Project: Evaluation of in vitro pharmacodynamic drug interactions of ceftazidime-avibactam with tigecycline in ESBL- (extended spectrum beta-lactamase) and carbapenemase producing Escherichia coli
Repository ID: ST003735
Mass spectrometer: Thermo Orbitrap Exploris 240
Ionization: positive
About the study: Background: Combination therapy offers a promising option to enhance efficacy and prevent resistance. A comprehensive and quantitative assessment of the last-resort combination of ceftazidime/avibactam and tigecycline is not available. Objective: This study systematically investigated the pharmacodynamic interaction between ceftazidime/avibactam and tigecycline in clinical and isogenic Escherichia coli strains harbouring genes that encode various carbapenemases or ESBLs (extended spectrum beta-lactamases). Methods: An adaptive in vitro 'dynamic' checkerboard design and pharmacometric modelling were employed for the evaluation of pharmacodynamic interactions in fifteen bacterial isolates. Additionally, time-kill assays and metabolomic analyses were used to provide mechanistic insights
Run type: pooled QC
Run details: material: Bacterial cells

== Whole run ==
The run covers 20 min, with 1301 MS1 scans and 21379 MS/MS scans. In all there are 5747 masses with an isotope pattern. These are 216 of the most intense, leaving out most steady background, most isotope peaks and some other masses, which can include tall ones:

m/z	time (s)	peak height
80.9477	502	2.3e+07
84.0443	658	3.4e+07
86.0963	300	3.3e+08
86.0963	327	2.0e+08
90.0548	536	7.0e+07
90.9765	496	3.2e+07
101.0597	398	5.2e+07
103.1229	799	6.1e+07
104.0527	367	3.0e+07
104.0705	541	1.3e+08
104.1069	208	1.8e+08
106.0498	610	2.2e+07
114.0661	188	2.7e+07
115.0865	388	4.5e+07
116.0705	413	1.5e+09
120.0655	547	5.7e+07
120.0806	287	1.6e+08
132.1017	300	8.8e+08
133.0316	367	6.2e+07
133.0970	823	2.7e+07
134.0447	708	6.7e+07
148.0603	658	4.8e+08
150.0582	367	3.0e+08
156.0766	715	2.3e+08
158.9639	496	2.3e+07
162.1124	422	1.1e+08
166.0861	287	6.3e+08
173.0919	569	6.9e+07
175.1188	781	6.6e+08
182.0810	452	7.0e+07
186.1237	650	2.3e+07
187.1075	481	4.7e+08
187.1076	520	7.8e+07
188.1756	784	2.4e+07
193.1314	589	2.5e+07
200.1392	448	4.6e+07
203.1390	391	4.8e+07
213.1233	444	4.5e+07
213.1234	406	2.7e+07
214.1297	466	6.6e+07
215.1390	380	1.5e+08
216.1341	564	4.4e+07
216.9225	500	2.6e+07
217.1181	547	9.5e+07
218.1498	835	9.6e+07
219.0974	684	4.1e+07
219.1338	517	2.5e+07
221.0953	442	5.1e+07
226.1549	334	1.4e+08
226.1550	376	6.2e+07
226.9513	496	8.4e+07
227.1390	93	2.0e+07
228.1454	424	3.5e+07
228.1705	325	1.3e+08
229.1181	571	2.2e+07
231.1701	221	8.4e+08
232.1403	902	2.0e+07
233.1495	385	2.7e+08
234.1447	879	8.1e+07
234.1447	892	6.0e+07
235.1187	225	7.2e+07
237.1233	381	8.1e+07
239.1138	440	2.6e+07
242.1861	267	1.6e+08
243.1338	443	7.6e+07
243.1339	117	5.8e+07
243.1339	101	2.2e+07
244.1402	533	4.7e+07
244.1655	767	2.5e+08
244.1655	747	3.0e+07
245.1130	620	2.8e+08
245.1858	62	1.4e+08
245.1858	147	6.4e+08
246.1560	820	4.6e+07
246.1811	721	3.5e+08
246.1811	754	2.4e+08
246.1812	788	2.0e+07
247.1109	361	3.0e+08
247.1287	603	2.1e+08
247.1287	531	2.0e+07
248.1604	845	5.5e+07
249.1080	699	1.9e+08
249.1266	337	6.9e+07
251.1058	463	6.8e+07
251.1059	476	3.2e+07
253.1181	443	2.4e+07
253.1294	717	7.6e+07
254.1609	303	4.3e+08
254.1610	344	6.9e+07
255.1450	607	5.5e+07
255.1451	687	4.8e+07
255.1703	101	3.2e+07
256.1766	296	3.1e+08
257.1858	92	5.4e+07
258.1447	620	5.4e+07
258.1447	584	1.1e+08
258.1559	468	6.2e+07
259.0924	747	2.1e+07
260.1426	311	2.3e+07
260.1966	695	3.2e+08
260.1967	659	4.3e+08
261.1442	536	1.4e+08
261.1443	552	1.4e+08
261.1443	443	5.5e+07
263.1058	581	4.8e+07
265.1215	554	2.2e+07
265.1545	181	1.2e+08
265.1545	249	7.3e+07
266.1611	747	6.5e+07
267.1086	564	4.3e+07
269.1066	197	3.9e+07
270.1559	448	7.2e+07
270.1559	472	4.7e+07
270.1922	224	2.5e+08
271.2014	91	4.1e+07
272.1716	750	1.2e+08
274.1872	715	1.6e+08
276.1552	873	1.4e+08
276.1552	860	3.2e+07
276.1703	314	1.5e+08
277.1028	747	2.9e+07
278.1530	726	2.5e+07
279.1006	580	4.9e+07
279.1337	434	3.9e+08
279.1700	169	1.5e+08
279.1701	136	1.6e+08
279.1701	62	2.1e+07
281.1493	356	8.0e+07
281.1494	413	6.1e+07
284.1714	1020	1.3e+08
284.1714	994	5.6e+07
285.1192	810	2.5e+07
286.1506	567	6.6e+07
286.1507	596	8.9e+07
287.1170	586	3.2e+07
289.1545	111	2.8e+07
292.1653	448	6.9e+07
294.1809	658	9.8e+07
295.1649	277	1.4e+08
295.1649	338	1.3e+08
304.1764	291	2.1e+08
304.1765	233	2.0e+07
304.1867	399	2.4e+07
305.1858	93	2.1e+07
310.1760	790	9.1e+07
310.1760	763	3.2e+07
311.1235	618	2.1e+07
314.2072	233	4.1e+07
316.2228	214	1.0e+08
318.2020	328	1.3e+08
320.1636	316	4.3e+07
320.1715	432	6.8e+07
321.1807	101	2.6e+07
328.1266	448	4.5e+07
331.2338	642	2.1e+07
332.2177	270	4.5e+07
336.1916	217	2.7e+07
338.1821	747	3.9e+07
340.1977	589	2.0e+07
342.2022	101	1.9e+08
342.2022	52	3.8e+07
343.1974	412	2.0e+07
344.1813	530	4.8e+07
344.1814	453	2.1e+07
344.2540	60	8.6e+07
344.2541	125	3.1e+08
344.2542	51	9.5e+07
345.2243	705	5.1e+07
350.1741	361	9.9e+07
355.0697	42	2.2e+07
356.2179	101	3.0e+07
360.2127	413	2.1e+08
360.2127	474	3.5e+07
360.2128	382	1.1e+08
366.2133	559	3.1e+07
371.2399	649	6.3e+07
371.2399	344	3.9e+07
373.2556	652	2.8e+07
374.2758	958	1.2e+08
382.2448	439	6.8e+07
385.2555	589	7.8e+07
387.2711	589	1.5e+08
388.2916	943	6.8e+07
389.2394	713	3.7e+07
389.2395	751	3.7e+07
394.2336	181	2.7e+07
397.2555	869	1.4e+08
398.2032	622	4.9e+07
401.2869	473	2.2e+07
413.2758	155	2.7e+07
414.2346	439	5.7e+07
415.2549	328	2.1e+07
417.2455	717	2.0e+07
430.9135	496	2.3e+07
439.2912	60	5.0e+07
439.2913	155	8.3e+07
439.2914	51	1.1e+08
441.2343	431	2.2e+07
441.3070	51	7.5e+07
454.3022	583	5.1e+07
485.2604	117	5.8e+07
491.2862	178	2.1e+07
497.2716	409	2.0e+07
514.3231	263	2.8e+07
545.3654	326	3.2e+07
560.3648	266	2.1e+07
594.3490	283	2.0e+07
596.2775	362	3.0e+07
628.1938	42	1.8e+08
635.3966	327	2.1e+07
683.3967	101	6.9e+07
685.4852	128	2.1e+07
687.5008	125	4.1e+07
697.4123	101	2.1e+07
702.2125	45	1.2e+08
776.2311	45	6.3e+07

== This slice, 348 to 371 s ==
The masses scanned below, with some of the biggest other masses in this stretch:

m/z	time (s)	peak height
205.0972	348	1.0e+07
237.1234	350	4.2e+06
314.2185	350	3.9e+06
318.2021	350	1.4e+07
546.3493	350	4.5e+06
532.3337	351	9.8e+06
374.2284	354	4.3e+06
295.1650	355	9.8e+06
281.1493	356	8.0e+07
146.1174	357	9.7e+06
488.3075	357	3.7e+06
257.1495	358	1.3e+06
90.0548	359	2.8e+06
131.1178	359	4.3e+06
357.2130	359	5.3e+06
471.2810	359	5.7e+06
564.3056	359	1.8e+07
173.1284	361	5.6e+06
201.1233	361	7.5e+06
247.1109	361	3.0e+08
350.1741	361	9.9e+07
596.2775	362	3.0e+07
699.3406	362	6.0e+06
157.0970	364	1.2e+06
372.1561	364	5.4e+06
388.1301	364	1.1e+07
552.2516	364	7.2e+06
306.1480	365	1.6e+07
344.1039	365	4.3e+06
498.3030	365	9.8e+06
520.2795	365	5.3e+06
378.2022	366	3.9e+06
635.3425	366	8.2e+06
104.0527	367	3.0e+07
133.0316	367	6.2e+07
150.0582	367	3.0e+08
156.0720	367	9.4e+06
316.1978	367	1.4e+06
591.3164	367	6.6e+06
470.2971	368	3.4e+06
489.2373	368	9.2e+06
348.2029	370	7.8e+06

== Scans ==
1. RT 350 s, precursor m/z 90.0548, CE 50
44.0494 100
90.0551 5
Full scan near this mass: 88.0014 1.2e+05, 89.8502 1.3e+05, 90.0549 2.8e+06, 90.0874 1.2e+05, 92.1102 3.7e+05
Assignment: The ion is C3H8NO2+. Possibly formed in the source.
Annotated peaks: m/z 44.0494 C2H6N+; m/z 90.0551 precursor

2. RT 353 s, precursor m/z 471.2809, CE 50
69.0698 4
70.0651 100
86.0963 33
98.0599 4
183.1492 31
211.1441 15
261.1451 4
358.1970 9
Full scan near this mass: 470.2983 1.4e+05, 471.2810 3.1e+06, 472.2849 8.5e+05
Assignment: Level 3: related to the [M+H]+ ion of diprotin A, CCC(C)C(N)C(=O)N1CCCC1C(=O)NC(C(=O)O)C(C)CC, with +C5H7NO3 (+129.0426 Da). Formula C22H38N4O7, [M+H]+. The formula is firmer than the structure.
Annotated peaks: m/z 69.0698 C5H9+; m/z 70.0651 C4H8N+; m/z 86.0963 C5H12N+; m/z 98.0599 C5H8NO+; m/z 183.1492 C10H19N2O+; m/z 211.1441 C11H19N2O2+; m/z 261.1451 C11H21N2O5+; m/z 358.1970 C16H28N3O6+

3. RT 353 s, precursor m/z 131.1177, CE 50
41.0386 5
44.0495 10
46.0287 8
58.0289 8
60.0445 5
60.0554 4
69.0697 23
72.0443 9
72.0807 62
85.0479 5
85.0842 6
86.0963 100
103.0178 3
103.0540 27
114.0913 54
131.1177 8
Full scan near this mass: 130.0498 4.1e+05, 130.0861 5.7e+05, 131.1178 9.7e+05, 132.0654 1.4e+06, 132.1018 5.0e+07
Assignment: Ion C6H15N2O+, likely [M+H]+ of C6H14N2O; structure open.
Ranked candidates for C6H14N2O [M+H]+: N-acetylputrescine, CC(=O)NCCCCN (12%); N-(5-aminopentyl)formamide, NCCCCCNC=O (4%); other (84%)
Annotated peaks: m/z 41.0386 C3H5+; m/z 44.0495 C2H6N+; m/z 46.0287 CH4NO+; m/z 58.0289 C2H4NO+; m/z 60.0445 C2H6NO+; m/z 69.0697 C5H9+; m/z 72.0443 C3H6NO+; m/z 72.0807 C4H10N+; m/z 86.0963 C5H12N+; m/z 114.0913 C6H12NO+; m/z 131.1177 precursor

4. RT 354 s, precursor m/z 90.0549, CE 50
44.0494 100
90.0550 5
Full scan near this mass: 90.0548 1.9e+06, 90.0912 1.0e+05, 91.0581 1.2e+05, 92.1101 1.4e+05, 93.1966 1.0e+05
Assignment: The ion is C3H8NO2+. Possibly formed in the source.
Annotated peaks: m/z 44.0494 C2H6N+; m/z 90.0550 precursor

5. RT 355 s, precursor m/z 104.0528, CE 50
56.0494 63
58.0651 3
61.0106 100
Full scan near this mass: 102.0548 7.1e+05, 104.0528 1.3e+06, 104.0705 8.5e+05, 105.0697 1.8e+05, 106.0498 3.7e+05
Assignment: The ion is C4H10NS+. Possibly formed in the source.
Annotated peaks: m/z 56.0494 C3H6N+; m/z 61.0106 C2H5S+

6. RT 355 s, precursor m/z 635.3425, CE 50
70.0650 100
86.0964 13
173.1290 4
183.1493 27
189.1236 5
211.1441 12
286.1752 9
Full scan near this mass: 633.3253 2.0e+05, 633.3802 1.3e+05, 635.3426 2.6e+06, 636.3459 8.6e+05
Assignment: By mass alone: 86.0964 C5H12N+, 70.0650 C4H8N+. Commonly read as 70.0650 (proline immonium), though other structures fit.

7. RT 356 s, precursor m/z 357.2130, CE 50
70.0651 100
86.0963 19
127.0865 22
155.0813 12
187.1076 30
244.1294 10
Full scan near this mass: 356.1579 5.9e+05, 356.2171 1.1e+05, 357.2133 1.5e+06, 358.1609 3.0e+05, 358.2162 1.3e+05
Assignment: Ion C16H29N4O5+, likely [M+H]+ of C16H28N4O5; structure open.
Ranked candidates for C16H28N4O5 [M+H]+: CCC(C)C(N)C(=O)NCC(=O)N1CCCC1C(=O)NC(C)C(=O)O (in silico) (20%); other (80%)
Annotated peaks: m/z 70.0651 C4H8N+; m/z 86.0963 C5H12N+; m/z 127.0865 C6H11N2O+; m/z 155.0813 C7H11N2O2+; m/z 187.1076 C8H15N2O3+; m/z 244.1294 C10H18N3O4+

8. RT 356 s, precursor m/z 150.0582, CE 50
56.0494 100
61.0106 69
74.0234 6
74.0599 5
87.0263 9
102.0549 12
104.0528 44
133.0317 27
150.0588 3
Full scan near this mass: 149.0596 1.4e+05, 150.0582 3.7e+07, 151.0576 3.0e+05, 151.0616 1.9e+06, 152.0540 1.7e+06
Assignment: Methionine, C5H11NO2S, [M+H]+, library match (level 2). SMILES CSCCC(N)C(=O)O.
Annotated peaks: m/z 56.0494 C3H6N+; m/z 61.0106 C2H5S+; m/z 74.0234 C2H4NO2+; m/z 74.0599 C3H8NO+; m/z 87.0263 C4H7S+; m/z 102.0549 C4H8NO2+; m/z 104.0528 C4H10NS+; m/z 133.0317 C5H9O2S+; m/z 150.0588 precursor

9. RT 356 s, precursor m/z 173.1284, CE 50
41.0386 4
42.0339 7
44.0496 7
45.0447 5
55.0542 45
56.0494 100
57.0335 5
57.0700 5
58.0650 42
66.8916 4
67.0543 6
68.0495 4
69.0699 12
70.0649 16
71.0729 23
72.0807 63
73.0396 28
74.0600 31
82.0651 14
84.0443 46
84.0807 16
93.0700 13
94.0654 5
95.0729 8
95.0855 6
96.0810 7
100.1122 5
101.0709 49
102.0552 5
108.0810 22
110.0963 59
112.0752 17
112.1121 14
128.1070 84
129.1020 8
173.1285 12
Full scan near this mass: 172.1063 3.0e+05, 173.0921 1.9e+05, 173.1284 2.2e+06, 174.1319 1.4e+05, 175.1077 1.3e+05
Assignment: The ion is C8H17N2O2+.
Annotated peaks: m/z 42.0339 C2H4N+; m/z 44.0496 C2H6N+; m/z 55.0542 C4H7+; m/z 56.0494 C3H6N+; m/z 57.0335 C3H5O+; m/z 57.0700 C4H9+; m/z 58.0650 C3H8N+; m/z 67.0543 C5H7+; m/z 68.0495 C4H6N+; m/z 69.0699 C5H9+; m/z 70.0649 C4H8N+; m/z 72.0807 C4H10N+; m/z 73.0396 C2H5N2O+; m/z 74.0600 C3H8NO+; m/z 82.0651 C5H8N+; m/z 84.0443 C4H6NO+; m/z 84.0807 C5H10N+; m/z 93.0700 C7H9+; m/z 94.0654 C6H8N+; m/z 95.0855 C7H11+; m/z 96.0810 C6H10N+; m/z 100.1122 C6H14N+; m/z 101.0709 C4H9N2O+; m/z 102.0552 C4H8NO2+; m/z 108.0810 C7H10N+; m/z 110.0963 C7H12N+; m/z 112.0752 C6H10NO+; m/z 112.1121 C7H14N+; m/z 128.1070 C7H14NO+; m/z 129.1020 C6H13N2O+; m/z 173.1285 precursor

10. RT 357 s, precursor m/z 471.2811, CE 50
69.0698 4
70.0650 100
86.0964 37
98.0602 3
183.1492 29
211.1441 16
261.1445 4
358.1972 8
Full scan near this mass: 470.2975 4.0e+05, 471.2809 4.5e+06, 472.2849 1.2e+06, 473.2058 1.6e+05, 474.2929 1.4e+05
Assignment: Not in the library, but it fragments like diprotin A (CCC(C)C(N)C(=O)N1CCCC1C(=O)NC(C(=O)O)C(C)CC) offset by +129.0426 = +C5H7NO3. Ion C22H39N4O7+, neutral C22H38N4O7. Treat the relationship as a lead only.
Annotated peaks: m/z 69.0698 C5H9+; m/z 70.0650 C4H8N+; m/z 86.0964 C5H12N+; m/z 98.0602 C5H8NO+; m/z 183.1492 C10H19N2O+; m/z 211.1441 C11H19N2O2+; m/z 261.1445 C11H21N2O5+; m/z 358.1972 C16H28N3O6+

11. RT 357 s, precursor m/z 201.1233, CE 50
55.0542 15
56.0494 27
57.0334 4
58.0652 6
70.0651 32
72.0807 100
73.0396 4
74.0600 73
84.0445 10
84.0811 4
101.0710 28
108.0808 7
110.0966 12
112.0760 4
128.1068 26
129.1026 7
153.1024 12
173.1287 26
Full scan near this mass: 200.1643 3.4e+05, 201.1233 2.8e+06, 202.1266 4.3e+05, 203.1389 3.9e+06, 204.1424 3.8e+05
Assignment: The ion is C9H17N2O3+.
Annotated peaks: m/z 55.0542 C4H7+; m/z 56.0494 C3H6N+; m/z 57.0334 C3H5O+; m/z 58.0652 C3H8N+; m/z 70.0651 C4H8N+; m/z 72.0807 C4H10N+; m/z 74.0600 C3H8NO+; m/z 84.0445 C4H6NO+; m/z 84.0811 C5H10N+; m/z 101.0710 C4H9N2O+; m/z 108.0808 C7H10N+; m/z 110.0966 C7H12N+; m/z 112.0760 C6H10NO+; m/z 128.1068 C7H14NO+; m/z 129.1026 C6H13N2O+; m/z 153.1024 C8H13N2O+; m/z 173.1287 C8H17N2O2+

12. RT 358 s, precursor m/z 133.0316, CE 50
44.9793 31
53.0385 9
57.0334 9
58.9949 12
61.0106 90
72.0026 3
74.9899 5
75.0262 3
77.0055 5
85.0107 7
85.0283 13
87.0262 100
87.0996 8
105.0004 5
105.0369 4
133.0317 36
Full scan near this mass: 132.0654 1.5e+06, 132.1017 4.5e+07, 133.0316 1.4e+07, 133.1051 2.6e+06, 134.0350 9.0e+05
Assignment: Comes out with scan 8, and the two masses fit one molecule, C5H11NO2S, as [M+H]+ there and [M+H-NH3]+ here. That would make the ion C5H9O2S+.
Annotated peaks: m/z 44.9793 CHS+; m/z 53.0385 C4H5+; m/z 57.0334 C3H5O+; m/z 58.9949 C2H3S+; m/z 61.0106 C2H5S+; m/z 74.9899 C2H3OS+; m/z 77.0055 C2H5OS+; m/z 85.0107 C4H5S+; m/z 85.0283 C4H5O2+; m/z 87.0262 C4H7S+; m/z 105.0004 C3H5O2S+; m/z 105.0369 C4H9OS+; m/z 133.0317 precursor

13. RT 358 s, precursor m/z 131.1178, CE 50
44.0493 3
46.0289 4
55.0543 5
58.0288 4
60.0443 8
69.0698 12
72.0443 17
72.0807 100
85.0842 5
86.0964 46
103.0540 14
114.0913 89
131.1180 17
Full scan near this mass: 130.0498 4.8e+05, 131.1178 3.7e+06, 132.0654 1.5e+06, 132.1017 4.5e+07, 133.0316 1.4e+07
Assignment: Ion C6H15N2O+, likely [M+H]+ of C6H14N2O; structure open.
Ranked candidates for C6H14N2O [M+H]+: N-acetylputrescine, CC(=O)NCCCCN (12%); N-(5-aminopentyl)formamide, NCCCCCNC=O (4%); other (84%)
Annotated peaks: m/z 55.0543 C4H7+; m/z 58.0288 C2H4NO+; m/z 60.0443 C2H6NO+; m/z 69.0698 C5H9+; m/z 72.0443 C3H6NO+; m/z 72.0807 C4H10N+; m/z 86.0964 C5H12N+; m/z 114.0913 C6H12NO+; m/z 131.1180 precursor

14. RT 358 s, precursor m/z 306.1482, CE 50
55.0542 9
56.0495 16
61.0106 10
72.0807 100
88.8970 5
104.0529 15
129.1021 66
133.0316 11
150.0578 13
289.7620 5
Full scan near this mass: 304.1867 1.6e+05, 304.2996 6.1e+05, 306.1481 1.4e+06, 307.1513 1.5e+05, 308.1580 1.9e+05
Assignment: Ion C12H24N3O4S+, likely [M+H]+ of C12H23N3O4S; structure open. Likely class: Carboxylic acids and derivatives.
Ranked candidates for C12H23N3O4S [M+H]+: Val-Gly-Met, CSCCC(NC(=O)CNC(=O)C(N)C(C)C)C(=O)O (23%); Gly-Val-Met, CSCCC(NC(=O)C(NC(=O)CN)C(C)C)C(=O)O (10%); other (67%)
Annotated peaks: m/z 55.0542 C4H7+; m/z 56.0495 C3H6N+; m/z 61.0106 C2H5S+; m/z 72.0807 C4H10N+; m/z 104.0529 C4H10NS+; m/z 129.1021 C6H13N2O+; m/z 133.0316 C5H9O2S+; m/z 150.0578 C5H12NO2S+

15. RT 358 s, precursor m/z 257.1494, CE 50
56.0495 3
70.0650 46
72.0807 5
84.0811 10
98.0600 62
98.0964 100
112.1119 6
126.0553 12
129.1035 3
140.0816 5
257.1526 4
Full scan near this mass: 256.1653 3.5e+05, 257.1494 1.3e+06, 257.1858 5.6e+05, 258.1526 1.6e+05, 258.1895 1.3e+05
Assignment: Ion C12H21N2O4+, likely [M+H]+ of C12H20N2O4; structure open. Likely class: Carboxylic acids and derivatives.
Ranked candidates for C12H20N2O4 [M+H]+: CCC(C)C(NC(=O)CN1CCCC1=O)C(=O)O (10%); CC(C)CC(NC(=O)C1CCCN1C=O)C(=O)O (in silico) (6%); CCC(C)C(NC(=O)C1CCCN1C=O)C(=O)O (in silico) (5%); CC(C)CC(NC(=O)CN1CCCC1=O)C(=O)O (3%); other (76%)
Annotated peaks: m/z 70.0650 C4H8N+; m/z 72.0807 C4H10N+; m/z 84.0811 C5H10N+; m/z 98.0600 C5H8NO+; m/z 98.0964 C6H12N+; m/z 112.1119 C7H14N+; m/z 126.0553 C6H8NO2+; m/z 257.1526 precursor

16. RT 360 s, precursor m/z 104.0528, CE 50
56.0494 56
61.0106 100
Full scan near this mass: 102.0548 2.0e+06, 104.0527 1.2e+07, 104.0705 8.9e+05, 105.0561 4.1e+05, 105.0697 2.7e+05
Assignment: Appears at about the same time as scan 8, whose fragments include this mass, so it may be a piece formed before the scan. Without that clue: The ion is C4H10NS+. Possibly formed in the source.
Annotated peaks: m/z 56.0494 C3H6N+; m/z 61.0106 C2H5S+

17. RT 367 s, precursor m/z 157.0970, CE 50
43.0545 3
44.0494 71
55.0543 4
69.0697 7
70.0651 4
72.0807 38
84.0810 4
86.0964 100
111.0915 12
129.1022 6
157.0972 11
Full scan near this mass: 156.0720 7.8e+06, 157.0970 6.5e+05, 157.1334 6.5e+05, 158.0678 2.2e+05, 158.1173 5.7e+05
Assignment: Ion C7H13N2O2+, likely [M+H]+ of C7H12N2O2; structure open. The spectrum may be mixed.
Annotated peaks: m/z 44.0494 C2H6N+; m/z 69.0697 C5H9+; m/z 70.0651 C4H8N+; m/z 72.0807 C4H10N+; m/z 86.0964 C5H12N+; m/z 111.0915 C6H11N2+; m/z 129.1022 C6H13N2O+; m/z 157.0972 precursor

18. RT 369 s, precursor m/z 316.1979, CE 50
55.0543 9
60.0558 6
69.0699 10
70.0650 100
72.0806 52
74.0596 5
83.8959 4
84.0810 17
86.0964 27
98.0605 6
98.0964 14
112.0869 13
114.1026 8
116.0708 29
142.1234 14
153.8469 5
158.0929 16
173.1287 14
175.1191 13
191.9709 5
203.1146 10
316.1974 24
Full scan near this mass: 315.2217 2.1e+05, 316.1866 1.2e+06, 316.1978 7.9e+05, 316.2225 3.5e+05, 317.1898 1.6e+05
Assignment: Ion C13H26N5O4+, likely [M+H]+ of C13H25N5O4; structure open.
Annotated peaks: m/z 55.0543 C4H7+; m/z 69.0699 C5H9+; m/z 70.0650 C4H8N+; m/z 72.0806 C4H10N+; m/z 74.0596 C3H8NO+; m/z 84.0810 C5H10N+; m/z 86.0964 C5H12N+; m/z 98.0605 C5H8NO+; m/z 98.0964 C6H12N+; m/z 112.0869 C5H10N3+; m/z 114.1026 C5H12N3+; m/z 116.0708 C5H10NO2+; m/z 142.1234 C8H16NO+; m/z 158.0929 C6H12N3O2+; m/z 173.1287 C8H17N2O2+; m/z 175.1191 C6H15N4O2+; m/z 203.1146 C7H15N4O3+; m/z 316.1974 precursor

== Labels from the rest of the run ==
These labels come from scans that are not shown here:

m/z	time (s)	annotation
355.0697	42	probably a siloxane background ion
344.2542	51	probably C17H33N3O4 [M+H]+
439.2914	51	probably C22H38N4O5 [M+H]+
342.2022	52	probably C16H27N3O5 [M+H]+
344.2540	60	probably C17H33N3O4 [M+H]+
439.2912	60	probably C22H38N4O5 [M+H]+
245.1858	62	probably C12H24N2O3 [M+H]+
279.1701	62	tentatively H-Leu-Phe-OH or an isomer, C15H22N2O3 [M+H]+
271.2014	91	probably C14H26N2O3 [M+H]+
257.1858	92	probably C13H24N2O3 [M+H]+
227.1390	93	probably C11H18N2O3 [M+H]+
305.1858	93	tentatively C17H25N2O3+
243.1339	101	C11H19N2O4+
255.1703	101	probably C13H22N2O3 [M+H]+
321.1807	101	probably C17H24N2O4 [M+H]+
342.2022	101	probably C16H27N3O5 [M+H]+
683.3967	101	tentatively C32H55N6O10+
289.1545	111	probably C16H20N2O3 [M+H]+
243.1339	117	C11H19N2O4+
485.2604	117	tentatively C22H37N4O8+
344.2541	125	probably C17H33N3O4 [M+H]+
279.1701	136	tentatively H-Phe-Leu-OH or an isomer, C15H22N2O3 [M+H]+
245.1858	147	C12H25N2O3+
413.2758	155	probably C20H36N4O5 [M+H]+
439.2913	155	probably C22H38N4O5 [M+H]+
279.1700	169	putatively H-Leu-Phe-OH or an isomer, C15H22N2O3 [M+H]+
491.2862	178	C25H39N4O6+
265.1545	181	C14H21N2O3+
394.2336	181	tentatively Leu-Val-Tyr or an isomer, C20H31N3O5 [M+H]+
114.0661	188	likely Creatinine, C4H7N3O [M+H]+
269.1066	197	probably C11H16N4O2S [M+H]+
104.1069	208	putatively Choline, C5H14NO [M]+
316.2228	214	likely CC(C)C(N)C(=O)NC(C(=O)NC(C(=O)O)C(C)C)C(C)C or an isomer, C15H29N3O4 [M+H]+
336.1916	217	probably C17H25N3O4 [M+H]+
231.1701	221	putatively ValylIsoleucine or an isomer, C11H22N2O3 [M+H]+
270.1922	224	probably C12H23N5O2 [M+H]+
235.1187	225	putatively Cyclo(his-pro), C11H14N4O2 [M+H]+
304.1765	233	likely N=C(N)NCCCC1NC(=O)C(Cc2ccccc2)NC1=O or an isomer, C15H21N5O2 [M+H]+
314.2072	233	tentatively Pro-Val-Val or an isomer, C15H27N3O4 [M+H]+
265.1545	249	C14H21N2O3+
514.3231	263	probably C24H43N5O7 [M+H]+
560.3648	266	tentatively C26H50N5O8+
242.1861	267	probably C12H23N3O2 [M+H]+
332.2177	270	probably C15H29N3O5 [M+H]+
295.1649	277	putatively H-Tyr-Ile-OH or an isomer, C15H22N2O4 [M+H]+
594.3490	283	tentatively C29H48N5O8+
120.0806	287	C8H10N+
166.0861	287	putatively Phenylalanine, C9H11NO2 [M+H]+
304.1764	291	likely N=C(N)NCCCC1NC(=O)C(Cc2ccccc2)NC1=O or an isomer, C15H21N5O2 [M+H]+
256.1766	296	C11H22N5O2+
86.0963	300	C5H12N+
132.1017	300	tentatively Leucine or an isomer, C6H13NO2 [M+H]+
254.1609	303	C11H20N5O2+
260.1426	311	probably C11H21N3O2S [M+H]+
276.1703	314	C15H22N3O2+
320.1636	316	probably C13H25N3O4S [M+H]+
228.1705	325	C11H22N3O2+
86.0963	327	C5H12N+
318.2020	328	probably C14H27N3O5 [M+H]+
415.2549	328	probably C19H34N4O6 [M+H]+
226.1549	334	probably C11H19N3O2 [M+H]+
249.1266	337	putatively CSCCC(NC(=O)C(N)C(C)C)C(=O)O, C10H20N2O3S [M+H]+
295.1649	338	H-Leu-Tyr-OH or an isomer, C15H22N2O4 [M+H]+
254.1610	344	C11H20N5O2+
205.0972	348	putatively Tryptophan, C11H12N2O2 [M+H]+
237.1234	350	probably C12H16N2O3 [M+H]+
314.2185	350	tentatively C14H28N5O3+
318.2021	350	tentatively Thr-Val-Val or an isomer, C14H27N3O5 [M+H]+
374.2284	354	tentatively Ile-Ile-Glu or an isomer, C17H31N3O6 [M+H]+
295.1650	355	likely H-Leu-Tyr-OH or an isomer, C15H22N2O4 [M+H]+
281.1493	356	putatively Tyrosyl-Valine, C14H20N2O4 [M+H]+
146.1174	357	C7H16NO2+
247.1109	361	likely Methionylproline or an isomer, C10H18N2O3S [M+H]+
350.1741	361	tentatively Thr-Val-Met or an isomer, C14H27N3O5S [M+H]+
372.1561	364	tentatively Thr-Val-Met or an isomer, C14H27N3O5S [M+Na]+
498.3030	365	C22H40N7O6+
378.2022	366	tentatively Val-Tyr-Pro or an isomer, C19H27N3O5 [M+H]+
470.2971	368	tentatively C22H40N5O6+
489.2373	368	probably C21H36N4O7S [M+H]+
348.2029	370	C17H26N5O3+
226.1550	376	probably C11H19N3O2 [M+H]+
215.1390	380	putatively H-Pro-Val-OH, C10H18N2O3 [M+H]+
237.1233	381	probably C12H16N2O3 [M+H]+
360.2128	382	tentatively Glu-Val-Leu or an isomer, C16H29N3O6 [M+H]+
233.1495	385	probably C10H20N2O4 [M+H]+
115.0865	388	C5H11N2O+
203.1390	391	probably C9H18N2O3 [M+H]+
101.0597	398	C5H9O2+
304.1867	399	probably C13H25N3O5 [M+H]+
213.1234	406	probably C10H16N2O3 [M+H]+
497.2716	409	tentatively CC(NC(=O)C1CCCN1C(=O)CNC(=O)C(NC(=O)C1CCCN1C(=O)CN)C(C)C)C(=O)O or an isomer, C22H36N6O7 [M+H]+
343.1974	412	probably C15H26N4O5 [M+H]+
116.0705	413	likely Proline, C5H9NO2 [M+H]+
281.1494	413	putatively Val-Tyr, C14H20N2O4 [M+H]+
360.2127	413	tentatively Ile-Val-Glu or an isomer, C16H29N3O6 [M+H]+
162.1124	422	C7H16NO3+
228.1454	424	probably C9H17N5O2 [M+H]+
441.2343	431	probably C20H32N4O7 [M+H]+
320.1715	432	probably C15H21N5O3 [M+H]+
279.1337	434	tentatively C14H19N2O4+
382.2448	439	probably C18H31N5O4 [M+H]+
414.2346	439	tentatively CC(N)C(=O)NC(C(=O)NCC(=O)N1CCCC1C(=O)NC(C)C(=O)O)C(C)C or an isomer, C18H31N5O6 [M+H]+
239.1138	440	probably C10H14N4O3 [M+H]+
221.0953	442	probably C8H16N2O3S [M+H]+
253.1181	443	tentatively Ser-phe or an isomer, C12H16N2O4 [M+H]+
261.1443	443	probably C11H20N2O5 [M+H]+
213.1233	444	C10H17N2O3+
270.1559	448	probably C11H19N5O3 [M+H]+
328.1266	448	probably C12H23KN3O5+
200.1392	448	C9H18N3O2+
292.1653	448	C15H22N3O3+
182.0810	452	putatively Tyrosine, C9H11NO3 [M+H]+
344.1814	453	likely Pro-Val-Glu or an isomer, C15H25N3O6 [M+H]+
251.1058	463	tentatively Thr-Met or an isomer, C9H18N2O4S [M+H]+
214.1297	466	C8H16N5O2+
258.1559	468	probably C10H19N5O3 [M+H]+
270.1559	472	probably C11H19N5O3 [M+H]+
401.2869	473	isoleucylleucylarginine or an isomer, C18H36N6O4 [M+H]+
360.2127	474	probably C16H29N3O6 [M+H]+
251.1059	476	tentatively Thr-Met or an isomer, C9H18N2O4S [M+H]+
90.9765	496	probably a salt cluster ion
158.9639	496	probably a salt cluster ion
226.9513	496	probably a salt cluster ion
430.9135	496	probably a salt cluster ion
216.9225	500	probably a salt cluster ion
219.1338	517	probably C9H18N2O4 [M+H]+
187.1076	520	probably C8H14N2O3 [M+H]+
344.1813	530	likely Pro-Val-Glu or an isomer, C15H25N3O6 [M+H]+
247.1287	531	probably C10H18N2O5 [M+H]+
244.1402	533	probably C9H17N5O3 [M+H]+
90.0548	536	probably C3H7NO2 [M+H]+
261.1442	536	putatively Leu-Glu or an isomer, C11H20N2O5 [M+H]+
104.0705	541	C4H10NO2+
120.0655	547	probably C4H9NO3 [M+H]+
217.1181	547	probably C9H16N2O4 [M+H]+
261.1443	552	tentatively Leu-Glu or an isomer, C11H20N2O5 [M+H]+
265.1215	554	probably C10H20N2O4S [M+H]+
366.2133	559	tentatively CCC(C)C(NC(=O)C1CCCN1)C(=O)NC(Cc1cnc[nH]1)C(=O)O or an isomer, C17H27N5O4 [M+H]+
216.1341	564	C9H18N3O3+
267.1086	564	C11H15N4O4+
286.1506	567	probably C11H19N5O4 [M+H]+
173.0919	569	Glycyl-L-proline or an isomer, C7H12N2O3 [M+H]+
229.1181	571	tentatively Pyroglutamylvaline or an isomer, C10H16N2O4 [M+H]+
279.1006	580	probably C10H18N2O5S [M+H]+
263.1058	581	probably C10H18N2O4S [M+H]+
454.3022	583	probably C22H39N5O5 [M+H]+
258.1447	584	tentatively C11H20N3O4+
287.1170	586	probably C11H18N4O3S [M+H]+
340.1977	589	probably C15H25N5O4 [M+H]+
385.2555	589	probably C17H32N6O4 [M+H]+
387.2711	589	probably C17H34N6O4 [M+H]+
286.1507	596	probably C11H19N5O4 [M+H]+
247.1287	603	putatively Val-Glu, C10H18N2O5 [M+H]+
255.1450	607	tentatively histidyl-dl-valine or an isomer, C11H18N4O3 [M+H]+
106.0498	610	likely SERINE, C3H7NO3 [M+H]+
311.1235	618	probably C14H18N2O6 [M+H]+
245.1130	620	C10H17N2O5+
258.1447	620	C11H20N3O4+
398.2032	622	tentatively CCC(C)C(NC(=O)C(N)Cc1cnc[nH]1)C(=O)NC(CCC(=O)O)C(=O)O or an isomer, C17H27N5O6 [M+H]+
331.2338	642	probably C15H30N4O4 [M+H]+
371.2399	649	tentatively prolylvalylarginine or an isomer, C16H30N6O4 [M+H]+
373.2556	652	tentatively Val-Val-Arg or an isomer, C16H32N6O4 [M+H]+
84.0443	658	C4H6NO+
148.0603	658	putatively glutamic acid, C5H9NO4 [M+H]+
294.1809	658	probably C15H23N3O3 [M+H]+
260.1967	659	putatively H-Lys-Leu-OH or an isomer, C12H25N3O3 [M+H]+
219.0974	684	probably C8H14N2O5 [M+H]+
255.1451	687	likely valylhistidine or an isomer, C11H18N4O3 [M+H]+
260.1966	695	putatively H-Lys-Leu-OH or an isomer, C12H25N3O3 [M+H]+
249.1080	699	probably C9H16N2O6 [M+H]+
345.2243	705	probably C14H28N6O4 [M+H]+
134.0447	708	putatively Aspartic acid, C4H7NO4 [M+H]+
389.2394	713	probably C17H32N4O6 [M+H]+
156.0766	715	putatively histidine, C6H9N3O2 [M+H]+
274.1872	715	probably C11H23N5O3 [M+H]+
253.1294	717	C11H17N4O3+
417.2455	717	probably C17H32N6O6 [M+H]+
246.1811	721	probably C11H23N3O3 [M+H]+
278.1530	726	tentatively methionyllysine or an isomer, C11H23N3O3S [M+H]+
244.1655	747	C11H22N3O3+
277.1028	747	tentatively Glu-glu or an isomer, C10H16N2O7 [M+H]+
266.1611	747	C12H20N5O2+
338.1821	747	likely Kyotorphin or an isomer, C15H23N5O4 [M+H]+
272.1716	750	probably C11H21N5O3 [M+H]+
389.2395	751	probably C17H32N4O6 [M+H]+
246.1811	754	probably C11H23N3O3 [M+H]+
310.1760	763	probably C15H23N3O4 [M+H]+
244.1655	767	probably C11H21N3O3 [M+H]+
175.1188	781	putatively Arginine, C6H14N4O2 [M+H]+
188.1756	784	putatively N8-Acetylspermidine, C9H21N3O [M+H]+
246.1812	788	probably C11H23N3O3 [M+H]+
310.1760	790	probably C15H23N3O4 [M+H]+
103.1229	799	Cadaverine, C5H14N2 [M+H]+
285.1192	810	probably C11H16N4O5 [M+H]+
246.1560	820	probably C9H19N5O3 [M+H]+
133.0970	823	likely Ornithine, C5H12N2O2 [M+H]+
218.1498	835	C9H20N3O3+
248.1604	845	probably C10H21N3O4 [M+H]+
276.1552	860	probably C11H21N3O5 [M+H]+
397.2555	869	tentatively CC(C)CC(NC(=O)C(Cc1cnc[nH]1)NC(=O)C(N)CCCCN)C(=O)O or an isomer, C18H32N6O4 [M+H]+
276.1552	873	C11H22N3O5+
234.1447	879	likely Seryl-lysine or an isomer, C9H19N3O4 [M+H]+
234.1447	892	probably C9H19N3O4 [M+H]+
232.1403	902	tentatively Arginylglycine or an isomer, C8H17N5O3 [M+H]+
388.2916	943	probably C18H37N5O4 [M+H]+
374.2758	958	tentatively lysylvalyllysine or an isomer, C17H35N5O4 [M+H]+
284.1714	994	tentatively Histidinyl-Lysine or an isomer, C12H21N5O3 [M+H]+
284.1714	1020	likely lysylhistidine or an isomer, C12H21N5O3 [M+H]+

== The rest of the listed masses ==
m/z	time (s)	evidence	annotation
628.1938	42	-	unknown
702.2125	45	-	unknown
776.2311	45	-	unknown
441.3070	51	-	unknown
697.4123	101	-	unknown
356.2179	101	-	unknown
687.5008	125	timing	probably [2M+H]+ of the molecule that gives 344.2541 (C17H33N3O4)
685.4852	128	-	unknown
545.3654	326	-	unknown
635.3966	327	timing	probably [2M+H]+ of the molecule that gives 318.2020 (C14H27N3O5)
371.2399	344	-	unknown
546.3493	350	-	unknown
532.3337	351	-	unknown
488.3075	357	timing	probably [M+NH4]+ of the molecule that gives 471.2810 (C22H38N4O7)
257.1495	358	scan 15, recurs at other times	probably C12H20N2O4 [M+H]+ (perhaps background, or a peak's tail)
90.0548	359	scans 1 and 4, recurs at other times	C3H8NO2+ (perhaps background, or a peak's tail)
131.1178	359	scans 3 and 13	probably C6H14N2O [M+H]+
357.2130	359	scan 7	probably C16H28N4O5 [M+H]+
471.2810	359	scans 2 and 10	probably C22H38N4O7 [M+H]+
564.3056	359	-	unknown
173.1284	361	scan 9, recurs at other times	C8H17N2O2+ (perhaps background, or a peak's tail)
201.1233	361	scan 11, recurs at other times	C9H17N2O3+ (perhaps background, or a peak's tail)
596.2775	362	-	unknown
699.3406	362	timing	probably [2M+H]+ of the molecule that gives 350.1741 (tentatively Thr-Val-Met or an isomer)
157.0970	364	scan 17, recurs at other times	probably C7H12N2O2 [M+H]+ (the spectrum may be mixed) (perhaps background, or a peak's tail)
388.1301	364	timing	probably [M+K]+ of the molecule that gives 372.1561 (tentatively Thr-Val-Met or an isomer)
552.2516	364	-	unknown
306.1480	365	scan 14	probably C12H23N3O4S [M+H]+
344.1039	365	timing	probably [M+K]+ of the molecule that gives 306.1480 (C12H23N3O4S)
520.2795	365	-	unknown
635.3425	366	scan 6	unknown
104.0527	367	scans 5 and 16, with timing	C4H10NS+, probably an in-source fragment of the molecule that gives 150.0582 (putatively Methionine)
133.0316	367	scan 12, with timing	probably [M+H-NH3]+ of the molecule that gives 150.0582 (putatively Methionine)
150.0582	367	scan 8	putatively Methionine, C5H11NO2S [M+H]+
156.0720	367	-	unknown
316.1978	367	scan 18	probably C13H25N5O4 [M+H]+
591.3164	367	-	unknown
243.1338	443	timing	probably [M+H-H2O]+ of the molecule that gives 261.1443 (C11H20N2O5)
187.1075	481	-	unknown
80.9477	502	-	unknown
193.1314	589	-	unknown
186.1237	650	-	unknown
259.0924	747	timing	probably [M+H-H2O]+ of the molecule that gives 277.1028 (tentatively Glu-glu or an isomer)

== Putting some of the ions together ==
- At 125 s, 2 masses probably come from one molecule, C17H33N3O4: 344.2541 [M+H]+ and 687.5008 [2M+H]+.
- At 328 s, 2 masses probably come from one molecule, C14H27N3O5: 318.2020 [M+H]+ and 635.3966 [2M+H]+.
- At 359 s, 2 masses probably come from one molecule, C22H38N4O7: 471.2810 [M+H]+ and 488.3075 [M+NH4]+.
- At 361 s, 2 masses probably come from one molecule, tentatively Thr-Val-Met or an isomer (C14H27N3O5S): 350.1741 [M+H]+ and 699.3406 [2M+H]+.
- At 364 s, 2 masses probably come from one molecule, tentatively Thr-Val-Met or an isomer (C14H27N3O5S): 372.1561 [M+Na]+ and 388.1301 [M+K]+.
- At 365 s, 2 masses probably come from one molecule, C12H23N3O4S: 306.1480 [M+H]+ and 344.1039 [M+K]+.
- At 367 s, 3 masses probably come from one molecule, putatively Methionine (C5H11NO2S): 150.0582 [M+H]+, 133.0316 [M+H-NH3]+ and 104.0527 fragment.
- At 443 s, 2 masses probably come from one molecule, C11H20N2O5: 261.1443 [M+H]+ and 243.1338 [M+H-H2O]+.
- At 747 s, 2 masses probably come from one molecule, tentatively Glu-glu or an isomer (C10H16N2O7): 277.1028 [M+H]+ and 259.0924 [M+H-H2O]+.